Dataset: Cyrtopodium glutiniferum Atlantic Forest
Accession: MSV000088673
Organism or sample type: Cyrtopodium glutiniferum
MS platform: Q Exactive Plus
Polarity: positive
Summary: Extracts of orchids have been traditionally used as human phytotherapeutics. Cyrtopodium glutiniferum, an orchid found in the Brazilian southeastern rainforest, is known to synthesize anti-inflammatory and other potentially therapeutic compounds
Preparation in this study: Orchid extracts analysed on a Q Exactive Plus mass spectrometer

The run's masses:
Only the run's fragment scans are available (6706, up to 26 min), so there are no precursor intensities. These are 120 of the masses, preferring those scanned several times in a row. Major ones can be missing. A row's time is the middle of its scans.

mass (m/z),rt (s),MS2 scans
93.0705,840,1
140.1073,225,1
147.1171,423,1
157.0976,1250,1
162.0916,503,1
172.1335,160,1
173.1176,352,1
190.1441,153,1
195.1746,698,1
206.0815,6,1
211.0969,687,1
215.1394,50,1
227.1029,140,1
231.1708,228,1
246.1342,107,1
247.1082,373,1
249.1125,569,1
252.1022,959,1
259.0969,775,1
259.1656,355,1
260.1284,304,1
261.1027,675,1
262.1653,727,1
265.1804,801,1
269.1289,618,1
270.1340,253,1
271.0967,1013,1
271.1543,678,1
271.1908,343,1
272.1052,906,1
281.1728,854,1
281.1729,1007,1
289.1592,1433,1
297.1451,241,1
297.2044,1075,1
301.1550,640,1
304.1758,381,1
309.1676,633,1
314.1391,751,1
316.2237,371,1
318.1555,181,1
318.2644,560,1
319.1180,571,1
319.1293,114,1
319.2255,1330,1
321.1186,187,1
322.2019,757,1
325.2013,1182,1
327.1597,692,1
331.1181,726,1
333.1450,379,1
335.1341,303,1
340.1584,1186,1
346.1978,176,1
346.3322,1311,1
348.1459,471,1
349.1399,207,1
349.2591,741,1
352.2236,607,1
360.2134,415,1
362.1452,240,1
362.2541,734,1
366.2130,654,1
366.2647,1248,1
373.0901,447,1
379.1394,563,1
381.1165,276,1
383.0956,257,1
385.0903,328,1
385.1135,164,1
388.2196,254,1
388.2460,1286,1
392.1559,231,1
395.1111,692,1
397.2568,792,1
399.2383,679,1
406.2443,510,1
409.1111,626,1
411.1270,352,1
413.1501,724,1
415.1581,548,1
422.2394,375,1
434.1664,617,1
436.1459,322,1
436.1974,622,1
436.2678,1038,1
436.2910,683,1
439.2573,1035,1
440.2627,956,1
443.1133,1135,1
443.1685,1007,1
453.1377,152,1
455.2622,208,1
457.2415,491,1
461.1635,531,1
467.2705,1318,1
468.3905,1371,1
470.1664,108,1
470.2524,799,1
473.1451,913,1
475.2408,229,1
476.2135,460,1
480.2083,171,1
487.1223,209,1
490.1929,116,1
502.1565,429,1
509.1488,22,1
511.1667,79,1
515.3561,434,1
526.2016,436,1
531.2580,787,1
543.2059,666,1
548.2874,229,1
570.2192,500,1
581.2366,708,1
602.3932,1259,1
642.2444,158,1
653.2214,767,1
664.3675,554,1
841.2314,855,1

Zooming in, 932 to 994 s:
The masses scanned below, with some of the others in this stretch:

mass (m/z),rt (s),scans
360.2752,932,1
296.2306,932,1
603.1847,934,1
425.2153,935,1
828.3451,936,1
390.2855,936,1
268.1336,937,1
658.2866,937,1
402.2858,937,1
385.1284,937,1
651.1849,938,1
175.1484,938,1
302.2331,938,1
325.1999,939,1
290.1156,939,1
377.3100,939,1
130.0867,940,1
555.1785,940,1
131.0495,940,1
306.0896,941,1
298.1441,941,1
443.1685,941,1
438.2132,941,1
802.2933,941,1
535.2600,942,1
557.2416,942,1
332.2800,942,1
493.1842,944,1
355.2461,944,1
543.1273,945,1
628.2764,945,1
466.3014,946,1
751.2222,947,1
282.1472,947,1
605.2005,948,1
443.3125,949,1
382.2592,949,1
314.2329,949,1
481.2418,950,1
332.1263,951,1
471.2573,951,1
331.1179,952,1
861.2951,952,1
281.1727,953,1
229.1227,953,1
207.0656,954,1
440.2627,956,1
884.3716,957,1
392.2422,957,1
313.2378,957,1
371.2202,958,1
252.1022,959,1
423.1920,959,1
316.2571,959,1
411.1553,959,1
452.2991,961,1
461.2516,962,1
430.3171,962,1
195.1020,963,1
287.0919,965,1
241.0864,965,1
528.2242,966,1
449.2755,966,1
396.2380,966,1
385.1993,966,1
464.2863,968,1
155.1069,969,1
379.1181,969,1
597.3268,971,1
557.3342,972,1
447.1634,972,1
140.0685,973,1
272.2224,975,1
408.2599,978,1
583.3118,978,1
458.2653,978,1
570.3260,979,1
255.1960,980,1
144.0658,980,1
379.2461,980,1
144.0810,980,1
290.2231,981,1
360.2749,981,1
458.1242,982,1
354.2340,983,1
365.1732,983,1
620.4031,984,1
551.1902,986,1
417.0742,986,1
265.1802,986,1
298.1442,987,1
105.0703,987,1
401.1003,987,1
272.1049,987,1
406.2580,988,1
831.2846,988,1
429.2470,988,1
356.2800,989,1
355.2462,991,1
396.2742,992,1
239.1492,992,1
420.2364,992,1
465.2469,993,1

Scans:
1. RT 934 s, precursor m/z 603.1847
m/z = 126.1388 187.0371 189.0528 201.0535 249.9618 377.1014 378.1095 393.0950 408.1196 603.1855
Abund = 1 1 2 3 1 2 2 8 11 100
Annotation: Likely formula C31H32O11 ([M+Na]+, ion C31H32NaO11+). (p = 0.95). Likely class: 2-arylbenzofuran flavonoids.
Peaks:
- 603.1855 C31H32NaO11+ (precursor)
- 408.1196 C21H21NaO7+•
- 378.1095 C20H19NaO6+•
- 377.1014 C20H18NaO6+
- 201.0535 C10H10NaO3+
- 189.0528 C9H10NaO3+
- 187.0371 C9H8NaO3+
Candidates for C31H32O11 [M+Na]+, with the chance of each:
- COc1cc(C(=O)C(CO)Oc2c(OC)cc(C3Oc4c(OC)cc(C=CC=O)cc4C3CO)cc2OC)ccc1O (in silico) (16%)
- not listed (84%)

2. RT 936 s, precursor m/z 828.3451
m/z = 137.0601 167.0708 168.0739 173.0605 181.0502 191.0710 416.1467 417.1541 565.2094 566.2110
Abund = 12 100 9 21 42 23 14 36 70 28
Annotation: Composition C42H54NO16+; not identified further. (p = 0.98).
Peaks:
- 565.2094 C31H33O10+
- 417.1541 C32H19N+•
- 416.1467 C32H18N+
- 191.0710 C11H11O3+
- 181.0502 C9H9O4+
- 173.0605 C11H9O2+
- 167.0708 C9H11O3+
- 137.0601 C8H9O2+

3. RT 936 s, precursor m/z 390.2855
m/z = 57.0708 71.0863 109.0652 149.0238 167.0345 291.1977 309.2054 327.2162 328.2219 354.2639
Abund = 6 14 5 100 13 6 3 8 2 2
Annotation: Best ion formula, uncertain: C20H40NO6+. This spectrum alone may not be enough to confirm it. (p = 0.76).
Peaks:
- 291.1977 C18H27O3+
- 167.0345 C8H7O4+
- 149.0238 C8H5O3+
- 109.0652 C7H9O+
- 71.0863 C5H11+
- 57.0708 C4H9+

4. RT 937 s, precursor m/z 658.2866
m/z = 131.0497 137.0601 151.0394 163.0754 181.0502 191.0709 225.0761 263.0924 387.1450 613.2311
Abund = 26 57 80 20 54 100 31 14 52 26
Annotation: Likely formula C34H40O12 ([M+NH4]+, ion C34H44NO12+). (p = 0.98). Likely class: Furanoid lignans.
Peaks:
- 613.2311 C32H37O12+ loss of C2H7N
- 387.1450 C21H23O7+
- 263.0924 C14H15O5+
- 225.0761 C11H13O5+
- 191.0709 C11H11O3+
- 181.0502 C9H9O4+
- 163.0754 C10H11O2+
- 151.0394 C8H7O3+
- 137.0601 C8H9O2+
- 131.0497 C9H7O+

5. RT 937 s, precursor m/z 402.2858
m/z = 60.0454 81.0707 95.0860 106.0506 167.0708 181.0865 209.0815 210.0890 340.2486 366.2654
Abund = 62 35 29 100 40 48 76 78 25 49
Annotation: Likely formula C21H39NO6 ([M+H]+, ion C21H40NO6+). (p = 0.97).
Peaks:
- 366.2654 C21H36NO4+ loss of 2 H2O
- 210.0890 C11H14O4+•
- 209.0815 C11H13O4+
- 181.0865 C10H13O3+
- 167.0708 C9H11O3+
- 106.0506 C3H8NO3+
- 95.0860 C7H11+
- 81.0707 C6H9+
- 60.0454 C2H6NO+

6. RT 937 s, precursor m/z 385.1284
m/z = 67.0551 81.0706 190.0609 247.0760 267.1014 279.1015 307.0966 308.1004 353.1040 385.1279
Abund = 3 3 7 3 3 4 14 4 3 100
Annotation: Losses from the precursor: CH4O to 353.1040. Low-mass fragments fit 81.0706 C6H9+.

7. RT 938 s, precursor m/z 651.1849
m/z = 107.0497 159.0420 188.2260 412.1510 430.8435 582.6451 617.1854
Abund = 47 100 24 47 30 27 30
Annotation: Tentative formulas, best first: C35H32NaO11+ 0.26. Low-mass fragments fit 107.0497 C7H7O+.

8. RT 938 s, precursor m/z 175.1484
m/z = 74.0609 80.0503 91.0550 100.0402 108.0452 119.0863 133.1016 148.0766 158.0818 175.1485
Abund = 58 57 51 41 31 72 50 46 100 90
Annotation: Losses from the precursor: C3H6 to 133.1016, C4H8 to 119.0863. Low-mass fragments fit 133.1016 C10H13+, 119.0863 C9H11+, 91.0550 C7H7+. Possible markers: 91.0550 (benzyl or tropylium).

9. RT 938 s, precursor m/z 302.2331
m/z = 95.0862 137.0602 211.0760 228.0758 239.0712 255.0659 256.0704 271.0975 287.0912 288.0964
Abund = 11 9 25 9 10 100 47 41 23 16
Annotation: Best ion formula, uncertain: C16H32NO4+. Another ion of the same compound would help confirm this. Much of the strong signal is not assigned to this ion.

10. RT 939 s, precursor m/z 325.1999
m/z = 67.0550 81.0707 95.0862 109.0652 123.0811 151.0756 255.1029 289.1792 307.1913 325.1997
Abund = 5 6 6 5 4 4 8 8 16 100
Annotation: Losses from the precursor: H2O to 307.1913, 2 H2O to 289.1792. Low-mass fragments fit 123.0811 C8H11O+, 109.0652 C7H9O+, 95.0862 C7H11+, 81.0707 C6H9+, 67.0550 C5H7+.

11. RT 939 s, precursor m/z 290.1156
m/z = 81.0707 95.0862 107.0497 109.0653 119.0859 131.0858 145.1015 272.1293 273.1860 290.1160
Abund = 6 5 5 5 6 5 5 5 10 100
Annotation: Composition C17H17NNaO2+; not identified further. (p = 0.92). Likely class: Cinnamic acids and derivatives. Another ion of the same compound would help confirm this.
Peaks:
- 290.1160 C17H17NNaO2+ (precursor)
- 145.1015 C11H13+ loss of C6H4NNaO2
- 131.0858 C10H11+ loss of C7H6NNaO2
- 119.0859 C9H11+ loss of C8H6NNaO2
- 109.0653 C7H9O+ loss of C10H8NNaO
- 107.0497 C7H7O+ loss of C10H10NNaO
- 95.0862 C7H11+ loss of C10H6NNaO2
- 81.0707 C6H9+

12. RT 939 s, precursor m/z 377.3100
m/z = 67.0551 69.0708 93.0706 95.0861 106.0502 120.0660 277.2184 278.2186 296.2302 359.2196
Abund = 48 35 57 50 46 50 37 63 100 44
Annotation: Best ion formula, uncertain: C20H42NO5+. What was isolated is the M+1 isotope of that ion. (p = 0.63)

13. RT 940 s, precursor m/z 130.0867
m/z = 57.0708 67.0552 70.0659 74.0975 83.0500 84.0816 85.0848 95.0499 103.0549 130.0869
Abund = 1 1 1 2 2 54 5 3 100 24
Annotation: Likely formula C6H11NO2 ([M+H]+, ion C6H12NO2+). Much of the strong signal is not assigned to this ion.

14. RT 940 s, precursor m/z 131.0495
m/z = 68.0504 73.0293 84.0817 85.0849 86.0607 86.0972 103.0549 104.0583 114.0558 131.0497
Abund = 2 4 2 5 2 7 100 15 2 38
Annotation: Composition C9H7O+; not identified further. A better scan would help confirm this. (p = 0.94).
Peaks:
- 131.0497 C9H7O+ (precursor)
- 103.0549 C8H7+ loss of CO

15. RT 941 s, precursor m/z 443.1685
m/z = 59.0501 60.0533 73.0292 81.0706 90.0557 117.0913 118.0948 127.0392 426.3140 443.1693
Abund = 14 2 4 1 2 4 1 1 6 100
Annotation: Likely formula C22H28O8 ([M+Na]+, ion C22H28NaO8+). (p = 0.93). Likely class: Stilbenes. Another ion of the same compound would help confirm this.
Peaks:
- 443.1693 C22H28NaO8+ (precursor)
- 127.0392 C6H7O3+
- 117.0913 C6H13O2+
- 81.0706 C6H9+
- 73.0292 C3H5O2+
- 59.0501 C3H7O+

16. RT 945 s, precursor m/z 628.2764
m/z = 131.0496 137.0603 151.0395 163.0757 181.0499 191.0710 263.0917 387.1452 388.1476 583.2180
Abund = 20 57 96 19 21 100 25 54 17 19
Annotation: Low-mass fragments fit 151.0395 C8H7O3+.

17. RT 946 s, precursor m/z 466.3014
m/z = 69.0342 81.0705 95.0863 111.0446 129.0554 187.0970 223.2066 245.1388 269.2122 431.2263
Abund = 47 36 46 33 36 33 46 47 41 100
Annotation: Likely formula C22H40O9 ([M+NH4]+, ion C22H44NO9+). Another ion of the same compound would help confirm this. (p = 0.81).
Peaks:
- 269.2122 C16H29O3+ loss of C6H15NO6
- 245.1388 C12H21O5+
- 223.2066 C15H27O+
- 187.0970 C9H15O4+
- 129.0554 C6H9O3+
- 111.0446 C6H7O2+
- 95.0863 C7H11+
- 81.0705 C6H9+
- 69.0342 C4H5O+

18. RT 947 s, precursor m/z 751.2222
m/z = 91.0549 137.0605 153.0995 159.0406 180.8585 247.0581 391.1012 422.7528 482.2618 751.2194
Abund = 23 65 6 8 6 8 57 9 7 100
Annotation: Tentative formulas, best first: C22H47N4O20S2+ 0.13. Low-mass fragments fit 137.0605 C8H9O2+, 91.0549 C7H7+. Possible markers: 91.0549 (benzyl or tropylium).

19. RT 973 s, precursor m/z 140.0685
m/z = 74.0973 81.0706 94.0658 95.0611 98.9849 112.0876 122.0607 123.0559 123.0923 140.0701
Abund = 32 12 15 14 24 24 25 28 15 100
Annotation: Low-mass fragments fit 95.0611 C5H7N2+.

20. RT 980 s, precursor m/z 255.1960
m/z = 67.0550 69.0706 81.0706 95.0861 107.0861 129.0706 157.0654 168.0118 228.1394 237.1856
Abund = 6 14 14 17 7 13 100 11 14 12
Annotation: Likely formula C15H26O3 ([M+H]+, ion C15H27O3+).

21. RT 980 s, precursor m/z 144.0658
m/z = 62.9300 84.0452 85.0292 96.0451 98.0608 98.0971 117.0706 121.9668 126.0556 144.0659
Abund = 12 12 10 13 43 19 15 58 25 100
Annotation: Composition C6H10NO3+; not identified further. (p = 1.00).
Peaks:
- 144.0659 C6H10NO3+ (precursor)
- 126.0556 C6H8NO2+ loss of H2O
- 98.0608 C5H8NO+ loss of CH2O2
- 96.0451 C5H6NO+ loss of CH4O2
- 85.0292 C4H5O2+ loss of C2H5NO
- 84.0452 C4H6NO+ loss of C2H4O2

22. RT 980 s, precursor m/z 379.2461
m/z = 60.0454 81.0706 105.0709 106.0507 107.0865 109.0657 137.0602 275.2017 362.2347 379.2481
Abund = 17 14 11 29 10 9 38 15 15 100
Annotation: Best ion formula, uncertain: C20H36NaO5+. Another ion of the same compound would help confirm this. (p = 0.57).
Peaks:
- 379.2481 C20H36NaO5+ (precursor)
- 275.2017 C18H27O2+
- 137.0602 C8H9O2+
- 109.0657 C7H9O+
- 107.0865 C8H11+
- 105.0709 C8H9+
- 81.0706 C6H9+

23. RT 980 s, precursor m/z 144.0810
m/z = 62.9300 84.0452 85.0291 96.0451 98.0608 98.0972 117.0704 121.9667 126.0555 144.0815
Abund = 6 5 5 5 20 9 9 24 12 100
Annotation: Best ion formula, uncertain: C10H10N+.

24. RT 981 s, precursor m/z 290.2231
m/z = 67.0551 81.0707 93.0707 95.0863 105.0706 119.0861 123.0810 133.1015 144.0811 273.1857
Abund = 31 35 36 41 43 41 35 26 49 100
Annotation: Tentative formulas, best first: C17H28N3O+ 0.56. Top candidate: [M+H]+ of C17H27N3O. If C17H28N3O+: assigned ions: 144.0811 C10H10N+, 133.1015 C10H13+, 123.0810 C8H11O+, 119.0861 C9H11+, 105.0706 C8H9+, 95.0863 C7H11+, 93.0707 C7H9+, 81.0707 C6H9+, 67.0551 C5H7+.

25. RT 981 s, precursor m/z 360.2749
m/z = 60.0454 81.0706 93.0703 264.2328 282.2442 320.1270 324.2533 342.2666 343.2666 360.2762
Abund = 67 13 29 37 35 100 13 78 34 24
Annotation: Likely formula C19H37NO5 ([M+H]+, ion C19H38NO5+). (p = 0.93).
Peaks:
- 360.2762 C19H38NO5+ (precursor)
- 342.2666 C19H36NO4+ loss of H2O
- 282.2442 C17H32NO2+ loss of C2H6O3
- 264.2328 C17H30NO+
- 93.0703 C7H9+
- 81.0706 C6H9+
- 60.0454 C2H6NO+
Candidates for C19H37NO5 [M+H]+, with the chance of each:
- O=C(CCCCO)CCCCCCCCCC1NC(CO)C(O)C1O (in silico) (10%)
- CC1NC(CCCCCCC(CO)CCC(O)CC(=O)O)CCC1O (5%)
- not listed (85%)

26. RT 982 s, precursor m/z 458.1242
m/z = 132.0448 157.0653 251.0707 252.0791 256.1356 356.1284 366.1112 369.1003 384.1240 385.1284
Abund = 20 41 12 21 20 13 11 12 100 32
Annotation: Best ion formula, uncertain: C26H20NO7+. (p = 0.51).
Peaks:
- 384.1240 C24H18NO4+ loss of C2H2O3
- 252.0791 C16H12O3+•
- 251.0707 C16H11O3+
- 157.0653 C11H9O+
- 132.0448 C8H6NO+

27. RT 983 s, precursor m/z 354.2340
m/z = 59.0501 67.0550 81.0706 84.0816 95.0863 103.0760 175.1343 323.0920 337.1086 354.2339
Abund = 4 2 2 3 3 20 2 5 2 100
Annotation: Low-mass fragments fit 103.0760 C5H11O2+, 95.0863 C7H11+, 84.0816 C5H10N+, 81.0706 C6H9+, 67.0550 C5H7+. Possible markers: 84.0816 (lysine or pipecolate immonium).

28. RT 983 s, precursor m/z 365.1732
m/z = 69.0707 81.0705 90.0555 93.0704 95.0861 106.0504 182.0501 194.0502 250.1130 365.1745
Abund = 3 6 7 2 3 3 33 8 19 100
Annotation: Best ion formula, uncertain: C18H30KO5+. Another ion of the same compound would help confirm this. (p = 0.59).
Peaks:
- 365.1745 C18H30KO5+ (precursor)
- 250.1130 C16H19K+•
- 194.0502 C12H11K+•
- 182.0501 C11H11K+•
- 95.0861 C7H11+
- 93.0704 C7H9+
- 81.0705 C6H9+
- 69.0707 C5H9+

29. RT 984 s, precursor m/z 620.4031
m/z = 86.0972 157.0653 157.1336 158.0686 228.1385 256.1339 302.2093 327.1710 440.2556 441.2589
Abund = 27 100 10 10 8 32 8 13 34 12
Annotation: Low-mass fragments fit 157.0653 C11H9O+, 86.0972 C5H12N+. Possible markers: 86.0972 (leucine or isoleucine immonium).

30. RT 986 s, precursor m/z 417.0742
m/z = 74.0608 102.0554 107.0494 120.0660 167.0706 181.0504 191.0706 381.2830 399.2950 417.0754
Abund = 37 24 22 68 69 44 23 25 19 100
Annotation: Low-mass fragments fit 120.0660 C4H10NO3+, 107.0494 C7H7O+, 102.0554 C4H8NO2+, 74.0608 C3H8NO+.

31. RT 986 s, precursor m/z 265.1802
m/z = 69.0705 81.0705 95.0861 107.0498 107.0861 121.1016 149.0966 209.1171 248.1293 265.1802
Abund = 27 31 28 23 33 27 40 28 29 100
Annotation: Losses from the precursor: C4H8 to 209.1171. Low-mass fragments fit 149.0966 C10H13O+, 121.1016 C9H13+, 107.0861 C8H11+, 107.0498 C7H7O+, 95.0861 C7H11+, 81.0705 C6H9+, 69.0705 C5H9+.

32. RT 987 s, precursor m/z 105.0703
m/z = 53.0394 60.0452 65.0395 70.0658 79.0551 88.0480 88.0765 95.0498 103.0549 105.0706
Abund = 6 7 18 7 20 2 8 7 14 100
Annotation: Low-mass fragments fit 103.0549 C8H7+, 79.0551 C6H7+.

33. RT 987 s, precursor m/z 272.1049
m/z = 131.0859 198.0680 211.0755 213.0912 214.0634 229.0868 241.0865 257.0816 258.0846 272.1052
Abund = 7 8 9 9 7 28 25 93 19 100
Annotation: Low-mass fragments fit 131.0859 C10H11+.

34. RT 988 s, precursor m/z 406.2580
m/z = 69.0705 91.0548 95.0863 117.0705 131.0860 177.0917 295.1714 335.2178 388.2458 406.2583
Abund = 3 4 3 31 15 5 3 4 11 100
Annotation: Best ion formula, uncertain: C21H37NNaO5+. Another ion of the same compound would help confirm this. (p = 0.67).
Peaks:
- 406.2583 C21H37NNaO5+ (precursor)
- 177.0917 C11H13O2+
- 131.0860 C10H11+
- 117.0705 C9H9+
- 95.0863 C7H11+
- 91.0548 C7H7+
- 69.0705 C5H9+

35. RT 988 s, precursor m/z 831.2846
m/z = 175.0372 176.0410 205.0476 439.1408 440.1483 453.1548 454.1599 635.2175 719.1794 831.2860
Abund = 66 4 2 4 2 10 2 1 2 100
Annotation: Likely formula C42H48O16 ([M+Na]+, ion C42H48NaO16+). (p = 0.83).
Peaks:
- 831.2860 C42H48NaO16+ (precursor)
- 453.1548 C23H26NaO8+
- 439.1408 C24H23O8+
- 175.0372 C8H8NaO3+
Candidates for C42H48O16 [M+Na]+, with the chance of each:
- COc1cc(C(=O)C(CO)Oc2c(OC)cc(C3OCC4C(c5cc(OC)c(OC(CO)C(O)c6ccc(O)c(OC)c6)c(OC)c5)OCC34)cc2OC)ccc1O (in silico) (7%)
- COc1cc(C(=O)C(CO)Oc2ccc(C(O)C(CO)Oc3c(OC)cc(C4OCC5C(c6cc(OC)c(O)c(OC)c6)OCC45)cc3OC)cc2OC)ccc1O (in silico) (3%)
- COc1cc(C(=O)C(CO)Oc2c(OC)cc(C3OCC4C(c5cc(OC)c(OC(CO)C(O)c6cccc(O)c6OC)c(OC)c5)OCC34)cc2OC)ccc1O (in silico) (3%)
- not listed (87%)

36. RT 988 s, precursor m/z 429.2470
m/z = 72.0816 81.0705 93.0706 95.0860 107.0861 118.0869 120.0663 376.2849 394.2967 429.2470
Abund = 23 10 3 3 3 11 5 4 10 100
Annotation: Low-mass fragments fit 120.0663 C4H10NO3+, 118.0869 C5H12NO2+, 107.0861 C8H11+, 95.0860 C7H11+, 93.0706 C7H9+, 81.0705 C6H9+, 72.0816 C4H10N+.

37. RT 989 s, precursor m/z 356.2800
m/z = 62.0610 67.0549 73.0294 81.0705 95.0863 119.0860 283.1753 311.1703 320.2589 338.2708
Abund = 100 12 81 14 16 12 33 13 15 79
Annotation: Losses from the precursor: H2O to 338.2708, 2 H2O to 320.2589. Low-mass fragments fit 119.0860 C9H11+, 95.0863 C7H11+, 81.0705 C6H9+, 67.0549 C5H7+.

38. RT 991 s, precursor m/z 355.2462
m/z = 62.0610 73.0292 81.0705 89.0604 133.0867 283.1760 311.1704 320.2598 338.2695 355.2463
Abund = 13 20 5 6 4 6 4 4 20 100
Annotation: Likely formula C18H36O5 ([M+Na]+, ion C18H36NaO5+).

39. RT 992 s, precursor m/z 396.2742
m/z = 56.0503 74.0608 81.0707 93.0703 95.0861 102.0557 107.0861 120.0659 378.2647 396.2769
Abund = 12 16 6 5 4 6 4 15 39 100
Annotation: Likely formula C22H37NO5 ([M+H]+, ion C22H38NO5+). (p = 0.90). Likely class: Carboxylic acids and derivatives.
Peaks:
- 396.2769 C22H38NO5+ (precursor)
- 120.0659 C4H10NO3+
- 107.0861 C8H11+
- 102.0557 C4H8NO2+
- 95.0861 C7H11+
- 93.0703 C7H9+
- 81.0707 C6H9+
- 74.0608 C3H8NO+
- 56.0503 C3H6N+

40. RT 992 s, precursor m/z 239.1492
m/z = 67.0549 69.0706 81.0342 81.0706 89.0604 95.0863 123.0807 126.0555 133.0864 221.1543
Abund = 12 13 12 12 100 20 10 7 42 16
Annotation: Likely pentaethylene glycol, OCCOCCOCCOCCOCCO (C10H22O6, [M+H]+). (p = 0.75).
Peaks:
- 133.0864 C6H13O3+ (piece *CCOCCOCCO)
- 123.0807 C8H11O+
- 95.0863 C7H11+
- 89.0604 C4H9O2+ (piece *CCOCCO)
- 81.0706 C6H9+
- 81.0342 C5H5O+
- 69.0706 C5H9+
- 67.0549 C5H7+
Candidates for C10H22O6 [M+H]+, with the chance of each:
- pentaethylene glycol, OCCOCCOCCOCCOCCO (75%)
- not listed (25%)

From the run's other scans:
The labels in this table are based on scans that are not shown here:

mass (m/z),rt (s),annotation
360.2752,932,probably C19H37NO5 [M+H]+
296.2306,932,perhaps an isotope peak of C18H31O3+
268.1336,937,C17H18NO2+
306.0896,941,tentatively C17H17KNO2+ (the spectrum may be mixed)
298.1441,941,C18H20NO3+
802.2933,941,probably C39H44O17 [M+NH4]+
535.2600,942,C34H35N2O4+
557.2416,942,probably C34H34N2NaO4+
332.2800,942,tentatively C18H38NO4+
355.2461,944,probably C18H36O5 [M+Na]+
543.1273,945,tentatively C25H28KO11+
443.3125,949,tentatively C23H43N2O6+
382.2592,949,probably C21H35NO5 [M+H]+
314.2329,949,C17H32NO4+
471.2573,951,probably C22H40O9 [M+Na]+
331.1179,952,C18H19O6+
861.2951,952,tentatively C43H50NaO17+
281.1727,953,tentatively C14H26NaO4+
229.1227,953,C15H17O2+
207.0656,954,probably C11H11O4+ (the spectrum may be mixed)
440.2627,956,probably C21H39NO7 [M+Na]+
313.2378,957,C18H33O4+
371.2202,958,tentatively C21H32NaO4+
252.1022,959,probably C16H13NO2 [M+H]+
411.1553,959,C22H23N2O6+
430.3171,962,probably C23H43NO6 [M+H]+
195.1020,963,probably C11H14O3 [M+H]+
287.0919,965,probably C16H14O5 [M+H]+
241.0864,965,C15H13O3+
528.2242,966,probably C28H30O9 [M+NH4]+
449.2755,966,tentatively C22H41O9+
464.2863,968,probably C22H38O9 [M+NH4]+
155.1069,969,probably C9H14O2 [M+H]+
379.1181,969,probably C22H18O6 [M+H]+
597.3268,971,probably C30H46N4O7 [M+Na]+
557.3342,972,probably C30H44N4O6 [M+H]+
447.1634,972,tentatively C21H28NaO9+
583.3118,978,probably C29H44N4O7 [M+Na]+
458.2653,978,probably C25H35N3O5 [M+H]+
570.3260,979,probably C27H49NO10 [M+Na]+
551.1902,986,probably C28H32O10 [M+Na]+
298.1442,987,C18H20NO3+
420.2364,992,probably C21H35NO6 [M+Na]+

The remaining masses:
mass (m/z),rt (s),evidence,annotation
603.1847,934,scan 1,probably C31H32O11 [M+Na]+
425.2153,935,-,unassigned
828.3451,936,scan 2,C42H54NO16+
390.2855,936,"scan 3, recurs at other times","tentatively C20H40NO6+ (perhaps background, or a peak's tail)"
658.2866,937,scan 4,probably C34H40O12 [M+NH4]+
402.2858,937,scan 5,probably C21H39NO6 [M+H]+
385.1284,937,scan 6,unassigned
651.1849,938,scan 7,unassigned
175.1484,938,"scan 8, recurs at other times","unassigned (perhaps background, or a peak's tail)"
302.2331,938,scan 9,tentatively C16H32NO4+ (the spectrum may be mixed)
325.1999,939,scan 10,unassigned
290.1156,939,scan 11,probably C17H17NNaO2+
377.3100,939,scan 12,perhaps an isotope peak of C20H42NO5+
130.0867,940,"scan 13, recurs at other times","probably C6H11NO2 [M+H]+ (the spectrum may be mixed) (perhaps background, or a peak's tail)"
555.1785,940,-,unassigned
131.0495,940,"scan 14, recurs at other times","probably C9H7O+ (perhaps background, or a peak's tail)"
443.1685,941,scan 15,probably C22H28O8 [M+Na]+
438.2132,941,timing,probably [M+NH4]+ of the molecule that gives 443.1685 (C22H28O8)
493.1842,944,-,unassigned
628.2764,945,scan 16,unassigned
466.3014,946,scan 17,probably C22H40O9 [M+NH4]+
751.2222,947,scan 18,unassigned
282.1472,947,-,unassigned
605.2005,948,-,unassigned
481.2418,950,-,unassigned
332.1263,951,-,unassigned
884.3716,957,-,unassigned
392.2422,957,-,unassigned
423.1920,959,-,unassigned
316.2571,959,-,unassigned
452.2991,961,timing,probably [M+Na]+ of the molecule that gives 430.3171 (C23H43NO6)
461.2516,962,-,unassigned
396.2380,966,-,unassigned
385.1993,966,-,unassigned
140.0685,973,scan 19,unassigned
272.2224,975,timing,probably [M+NH4]+ of the molecule that gives 255.1960 (C15H26O3)
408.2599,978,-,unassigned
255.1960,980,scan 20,probably C15H26O3 [M+H]+
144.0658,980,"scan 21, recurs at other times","C6H10NO3+ (perhaps background, or a peak's tail)"
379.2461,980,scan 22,tentatively C20H36NaO5+
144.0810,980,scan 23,tentatively C10H10N+
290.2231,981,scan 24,unassigned
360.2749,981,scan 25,probably C19H37NO5 [M+H]+
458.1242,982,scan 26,tentatively C26H20NO7+
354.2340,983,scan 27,unassigned
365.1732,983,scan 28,tentatively C18H30KO5+
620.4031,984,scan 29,unassigned
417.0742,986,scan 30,unassigned
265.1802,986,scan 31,unassigned
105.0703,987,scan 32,unassigned
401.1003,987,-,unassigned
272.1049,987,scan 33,unassigned
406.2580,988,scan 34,tentatively C21H37NNaO5+
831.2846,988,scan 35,probably C42H48O16 [M+Na]+
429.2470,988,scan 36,unassigned
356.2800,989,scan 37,unassigned
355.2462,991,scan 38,probably C18H36O5 [M+Na]+
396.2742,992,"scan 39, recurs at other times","probably C22H37NO5 [M+H]+ (perhaps background, or a peak's tail)"
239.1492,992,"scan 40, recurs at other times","likely pentaethylene glycol, C10H22O6 [M+H]+, usually a lab contaminant (perhaps background, or a peak's tail)"
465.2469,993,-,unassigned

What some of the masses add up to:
- At 941 s, 2 masses probably come from one molecule, C22H28O8: 443.1685 [M+Na]+ and 438.2132 [M+NH4]+.
- At 962 s, 2 masses probably come from one molecule, C23H43NO6: 430.3171 [M+H]+ and 452.2991 [M+Na]+.
- At 980 s, 2 masses probably come from one molecule, C15H26O3: 255.1960 [M+H]+ and 272.2224 [M+NH4]+.